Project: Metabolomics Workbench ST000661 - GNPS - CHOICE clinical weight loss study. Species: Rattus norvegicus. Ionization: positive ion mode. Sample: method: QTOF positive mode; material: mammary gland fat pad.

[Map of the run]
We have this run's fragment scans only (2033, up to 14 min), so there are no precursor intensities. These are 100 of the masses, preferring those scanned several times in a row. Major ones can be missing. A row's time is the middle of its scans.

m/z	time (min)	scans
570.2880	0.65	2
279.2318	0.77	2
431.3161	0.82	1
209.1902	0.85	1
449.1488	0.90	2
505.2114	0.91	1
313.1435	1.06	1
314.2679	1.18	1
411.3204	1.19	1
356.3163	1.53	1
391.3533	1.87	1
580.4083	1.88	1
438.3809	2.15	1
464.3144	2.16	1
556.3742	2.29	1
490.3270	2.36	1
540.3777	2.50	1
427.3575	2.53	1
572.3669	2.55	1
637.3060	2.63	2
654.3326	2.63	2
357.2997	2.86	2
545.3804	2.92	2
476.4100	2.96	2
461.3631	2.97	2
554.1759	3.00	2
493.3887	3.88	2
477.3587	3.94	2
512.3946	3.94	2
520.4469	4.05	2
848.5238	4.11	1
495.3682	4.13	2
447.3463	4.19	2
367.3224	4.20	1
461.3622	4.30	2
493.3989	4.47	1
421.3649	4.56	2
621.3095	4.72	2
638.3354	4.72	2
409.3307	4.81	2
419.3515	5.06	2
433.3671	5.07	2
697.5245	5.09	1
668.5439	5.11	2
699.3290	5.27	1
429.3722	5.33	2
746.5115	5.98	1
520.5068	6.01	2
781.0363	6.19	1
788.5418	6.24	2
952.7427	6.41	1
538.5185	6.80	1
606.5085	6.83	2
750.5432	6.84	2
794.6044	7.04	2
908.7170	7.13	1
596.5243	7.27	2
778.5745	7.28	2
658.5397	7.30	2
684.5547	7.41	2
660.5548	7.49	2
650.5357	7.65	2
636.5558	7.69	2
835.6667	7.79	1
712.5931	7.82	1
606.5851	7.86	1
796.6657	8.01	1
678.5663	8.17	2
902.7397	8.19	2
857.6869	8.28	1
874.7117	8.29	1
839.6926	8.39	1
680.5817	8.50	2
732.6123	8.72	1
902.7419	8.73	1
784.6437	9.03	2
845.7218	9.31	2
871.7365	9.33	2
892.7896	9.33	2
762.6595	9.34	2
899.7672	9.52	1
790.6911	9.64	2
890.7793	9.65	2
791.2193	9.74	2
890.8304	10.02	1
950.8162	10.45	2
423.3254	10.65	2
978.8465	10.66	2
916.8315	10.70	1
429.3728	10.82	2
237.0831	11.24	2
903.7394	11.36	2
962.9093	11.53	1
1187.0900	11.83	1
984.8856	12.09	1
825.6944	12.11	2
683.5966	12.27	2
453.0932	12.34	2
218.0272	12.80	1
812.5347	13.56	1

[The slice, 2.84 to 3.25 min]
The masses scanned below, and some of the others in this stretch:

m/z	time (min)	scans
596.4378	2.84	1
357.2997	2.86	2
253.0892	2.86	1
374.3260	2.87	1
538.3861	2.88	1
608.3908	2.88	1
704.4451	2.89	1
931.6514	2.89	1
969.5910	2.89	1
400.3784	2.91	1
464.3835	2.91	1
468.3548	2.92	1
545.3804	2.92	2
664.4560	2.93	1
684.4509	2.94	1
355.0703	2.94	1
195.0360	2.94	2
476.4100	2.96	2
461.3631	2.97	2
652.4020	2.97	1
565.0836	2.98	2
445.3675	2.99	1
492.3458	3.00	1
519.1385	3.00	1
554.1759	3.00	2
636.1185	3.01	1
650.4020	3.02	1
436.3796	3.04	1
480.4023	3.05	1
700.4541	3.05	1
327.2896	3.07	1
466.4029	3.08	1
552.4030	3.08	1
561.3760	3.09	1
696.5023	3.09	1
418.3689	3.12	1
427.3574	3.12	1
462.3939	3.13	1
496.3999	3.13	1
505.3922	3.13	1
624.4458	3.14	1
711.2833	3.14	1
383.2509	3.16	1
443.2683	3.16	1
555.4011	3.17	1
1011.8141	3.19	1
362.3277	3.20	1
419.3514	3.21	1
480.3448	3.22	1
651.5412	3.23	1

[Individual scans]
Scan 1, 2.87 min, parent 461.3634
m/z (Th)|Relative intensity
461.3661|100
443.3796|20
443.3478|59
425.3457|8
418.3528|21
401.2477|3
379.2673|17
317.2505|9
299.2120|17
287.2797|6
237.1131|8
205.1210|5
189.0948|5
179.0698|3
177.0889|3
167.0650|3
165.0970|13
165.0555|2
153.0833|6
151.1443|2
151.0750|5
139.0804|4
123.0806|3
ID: The ion is C29H49O4+. This scan alone may not settle the call.

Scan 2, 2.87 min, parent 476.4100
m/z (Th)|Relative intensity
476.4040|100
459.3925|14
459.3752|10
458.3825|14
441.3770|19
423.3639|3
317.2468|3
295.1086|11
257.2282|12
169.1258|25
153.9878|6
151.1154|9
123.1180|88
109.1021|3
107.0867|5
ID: Tentative formulas, best first: C30H54NO3+, score 0.38. Losses from the precursor: H2O + NH3 to 441.3770. Low-mass fragments fit 123.1180 C9H15+, 107.0867 C8H11+.

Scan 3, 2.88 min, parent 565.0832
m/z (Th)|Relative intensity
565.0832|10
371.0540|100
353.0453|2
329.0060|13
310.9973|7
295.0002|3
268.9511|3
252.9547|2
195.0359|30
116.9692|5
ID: Tentative formulas, best first: C16H27N2O16P2+, score 0.17.

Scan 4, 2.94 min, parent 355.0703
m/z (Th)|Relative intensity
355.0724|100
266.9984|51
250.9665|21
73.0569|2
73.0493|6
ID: Reads as siloxane background ion.

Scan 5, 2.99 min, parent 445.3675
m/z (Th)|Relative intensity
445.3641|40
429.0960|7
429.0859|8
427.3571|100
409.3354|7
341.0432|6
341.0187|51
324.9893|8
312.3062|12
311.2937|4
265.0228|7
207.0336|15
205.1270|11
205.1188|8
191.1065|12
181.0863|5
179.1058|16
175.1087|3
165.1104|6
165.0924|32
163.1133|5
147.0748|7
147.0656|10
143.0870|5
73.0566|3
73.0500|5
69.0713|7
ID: Ion formula probably C29H49O3+.
Candidates for C29H48O3 [M+H]+, with the chance of each:
  b-hydroxy-4b-methyl-5a-cholest-7-ene-4a-carboxylate, CC(C)CCCC(C)C1CCC2C3=CCC4C(C)(CCC(O)C4(C)C(=O)O)C3CCC21C (0.04)
  CC(=CCCC(C)CCCC(C)CCC1=C(C)C(=O)C(C)=C(C)C1=O)CCCC(C)(C)O (0.04)
  CC(C)=CCCC(C)CCCC(C)CCCC(C)(O)CCC1=C(C)C(=O)C(C)=C(C)C1=O (0.03)
  C=C(C)CCCC(C)CCCC(C)CCCC(C)(O)CCC1=C(C)C(=O)C(C)=C(C)C1=O (0.03)
  not listed (0.86)
Fragment ions:
  165.0924 C10H13O2+
  181.0863 C10H13O3+
  191.1065 C12H15O2+
  427.3571 C29H47O2+ (H2O lost)
  445.3641 precursor

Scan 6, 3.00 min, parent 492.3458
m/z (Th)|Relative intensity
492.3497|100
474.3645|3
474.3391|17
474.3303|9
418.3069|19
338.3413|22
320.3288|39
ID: Ion formula probably C25H51NO6P+. This scan alone may not settle the call.

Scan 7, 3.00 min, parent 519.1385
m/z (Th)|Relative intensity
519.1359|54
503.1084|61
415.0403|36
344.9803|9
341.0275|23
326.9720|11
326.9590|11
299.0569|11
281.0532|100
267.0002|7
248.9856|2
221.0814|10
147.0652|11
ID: Reads as siloxane background ion.

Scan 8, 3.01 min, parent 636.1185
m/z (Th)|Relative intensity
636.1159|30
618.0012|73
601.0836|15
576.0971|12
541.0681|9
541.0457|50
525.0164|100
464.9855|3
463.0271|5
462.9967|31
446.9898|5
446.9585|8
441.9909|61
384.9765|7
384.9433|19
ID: Losses from the precursor: H2O + NH3 to 601.0836, C2H4O2 to 576.0971.

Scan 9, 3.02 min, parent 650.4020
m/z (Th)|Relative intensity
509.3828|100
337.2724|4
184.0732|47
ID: Ion formula probably C32H61NO10P+.
Fragment ions:
  184.0732 C5H15NO4P+
  509.3828 C30H53O6+

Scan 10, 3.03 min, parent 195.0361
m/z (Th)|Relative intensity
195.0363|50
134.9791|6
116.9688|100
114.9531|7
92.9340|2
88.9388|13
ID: Reads as inorganic or metal-containing ion.

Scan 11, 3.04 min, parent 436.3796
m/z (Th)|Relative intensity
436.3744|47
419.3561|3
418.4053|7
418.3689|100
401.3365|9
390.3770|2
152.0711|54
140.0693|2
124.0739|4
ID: The ion is C27H50NO3+.
Fragment ions:
  152.0711 C8H10NO2+
  418.3689 C27H48NO2+ (H2O lost)

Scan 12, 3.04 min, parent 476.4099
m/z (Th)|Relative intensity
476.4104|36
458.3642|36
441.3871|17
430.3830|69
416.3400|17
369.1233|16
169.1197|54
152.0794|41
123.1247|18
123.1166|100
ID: Ion formula probably C30H54NO3+.

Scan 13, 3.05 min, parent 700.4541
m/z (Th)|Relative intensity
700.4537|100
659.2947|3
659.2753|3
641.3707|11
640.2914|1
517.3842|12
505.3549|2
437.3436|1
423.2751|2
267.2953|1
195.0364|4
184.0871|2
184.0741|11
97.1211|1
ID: Tentative formulas, best first: C37H67NO9P+, score 0.19.

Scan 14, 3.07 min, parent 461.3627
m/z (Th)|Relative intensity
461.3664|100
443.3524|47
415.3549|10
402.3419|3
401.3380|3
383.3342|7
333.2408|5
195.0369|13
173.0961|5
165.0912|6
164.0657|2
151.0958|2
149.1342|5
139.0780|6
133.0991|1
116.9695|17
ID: Ion formula probably C29H49O4+.
Fragment ions:
  165.0912 C10H13O2+
  173.0961 C12H13O+
  383.3342 C27H43O+ (C2H6O3 lost)
  443.3524 C29H47O3+ (H2O lost)
  461.3664 precursor

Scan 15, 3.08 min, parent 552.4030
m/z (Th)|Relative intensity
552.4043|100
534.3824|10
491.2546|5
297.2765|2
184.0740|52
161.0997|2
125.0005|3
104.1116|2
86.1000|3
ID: Ion formula probably C28H59NO7P+. This scan alone may not settle the call.
Fragment ions:
  125.0005 C2H6O4P+
  184.0740 C5H15NO4P+
  552.4043 precursor

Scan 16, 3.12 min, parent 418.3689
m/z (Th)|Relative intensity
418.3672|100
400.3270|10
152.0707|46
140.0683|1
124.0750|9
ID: The ion is C27H48NO2+.
Fragment ions:
  124.0750 C7H10NO+
  152.0707 C8H10NO2+
  418.3672 precursor

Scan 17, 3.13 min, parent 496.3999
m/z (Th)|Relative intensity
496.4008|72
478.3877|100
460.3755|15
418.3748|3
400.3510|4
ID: Ion formula probably C29H54NO5+.
Fragment ions:
  478.3877 C29H52NO4+ (H2O lost)
  496.4008 precursor

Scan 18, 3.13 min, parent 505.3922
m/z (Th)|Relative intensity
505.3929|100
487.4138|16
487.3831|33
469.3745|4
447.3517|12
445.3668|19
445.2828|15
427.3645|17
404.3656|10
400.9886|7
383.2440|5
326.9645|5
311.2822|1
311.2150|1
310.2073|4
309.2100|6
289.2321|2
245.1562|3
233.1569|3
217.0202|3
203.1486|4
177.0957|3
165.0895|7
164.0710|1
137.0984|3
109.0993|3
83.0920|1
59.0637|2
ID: Losses from the precursor: H2O to 487.3831, 2 H2O to 469.3745.

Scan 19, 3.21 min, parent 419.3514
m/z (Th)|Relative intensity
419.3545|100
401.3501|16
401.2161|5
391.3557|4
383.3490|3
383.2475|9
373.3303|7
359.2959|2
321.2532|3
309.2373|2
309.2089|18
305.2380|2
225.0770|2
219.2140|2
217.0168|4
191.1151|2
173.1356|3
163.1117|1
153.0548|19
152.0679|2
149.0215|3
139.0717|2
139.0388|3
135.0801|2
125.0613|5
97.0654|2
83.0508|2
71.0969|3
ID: Ion formula probably C27H47O3+.

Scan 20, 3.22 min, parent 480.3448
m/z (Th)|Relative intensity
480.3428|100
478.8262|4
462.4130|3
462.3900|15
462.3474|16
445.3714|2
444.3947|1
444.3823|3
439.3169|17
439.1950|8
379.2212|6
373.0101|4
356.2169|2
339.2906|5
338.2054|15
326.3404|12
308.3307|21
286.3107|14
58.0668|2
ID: The ion is C24H51NO6P+. This scan alone may not settle the call.

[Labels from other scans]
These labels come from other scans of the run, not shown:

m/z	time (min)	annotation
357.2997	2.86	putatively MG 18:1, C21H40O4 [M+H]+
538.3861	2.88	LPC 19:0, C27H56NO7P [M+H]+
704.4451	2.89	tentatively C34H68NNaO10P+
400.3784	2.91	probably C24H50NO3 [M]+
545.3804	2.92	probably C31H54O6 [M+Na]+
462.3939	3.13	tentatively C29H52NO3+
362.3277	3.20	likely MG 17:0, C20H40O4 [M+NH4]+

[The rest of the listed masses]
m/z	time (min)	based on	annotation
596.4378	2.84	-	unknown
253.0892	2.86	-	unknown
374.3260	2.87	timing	probably [M+NH4]+ of the molecule that gives 357.2997 (putatively MG 18:1)
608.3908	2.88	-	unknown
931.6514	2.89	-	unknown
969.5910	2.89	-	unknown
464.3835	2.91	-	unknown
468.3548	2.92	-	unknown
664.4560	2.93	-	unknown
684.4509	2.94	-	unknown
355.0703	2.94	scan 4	probably a siloxane background ion
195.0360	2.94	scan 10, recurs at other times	probably an inorganic or metal-containing ion (perhaps background, or a peak's tail)
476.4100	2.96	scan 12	tentatively C30H54NO3+
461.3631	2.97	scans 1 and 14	probably C29H49O4+
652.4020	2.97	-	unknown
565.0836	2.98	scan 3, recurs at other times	unknown (perhaps background, or a peak's tail)
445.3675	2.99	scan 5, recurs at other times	tentatively C29H49O3+ (perhaps background, or a peak's tail)
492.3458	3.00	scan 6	tentatively C25H51NO6P+
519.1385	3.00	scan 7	probably a siloxane background ion
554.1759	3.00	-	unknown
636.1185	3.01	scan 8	unknown
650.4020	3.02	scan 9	tentatively C32H61NO10P+
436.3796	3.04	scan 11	C27H50NO3+
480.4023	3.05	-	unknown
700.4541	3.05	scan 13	unknown
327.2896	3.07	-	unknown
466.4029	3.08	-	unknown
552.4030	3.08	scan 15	tentatively C28H59NO7P+
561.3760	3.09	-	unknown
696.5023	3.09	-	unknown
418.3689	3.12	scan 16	C27H48NO2+
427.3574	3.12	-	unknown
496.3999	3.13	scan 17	tentatively C29H54NO5+
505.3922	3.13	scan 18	unknown
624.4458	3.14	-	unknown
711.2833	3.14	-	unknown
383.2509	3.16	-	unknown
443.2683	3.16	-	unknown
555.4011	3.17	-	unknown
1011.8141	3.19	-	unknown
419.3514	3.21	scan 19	tentatively C27H47O3+
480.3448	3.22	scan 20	probably C24H51NO6P+
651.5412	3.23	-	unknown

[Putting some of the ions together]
- At 2.86 min, 2 masses probably come from one molecule, putatively MG 18:1 (C21H40O4): 357.2997 [M+H]+ and 374.3260 [M+NH4]+.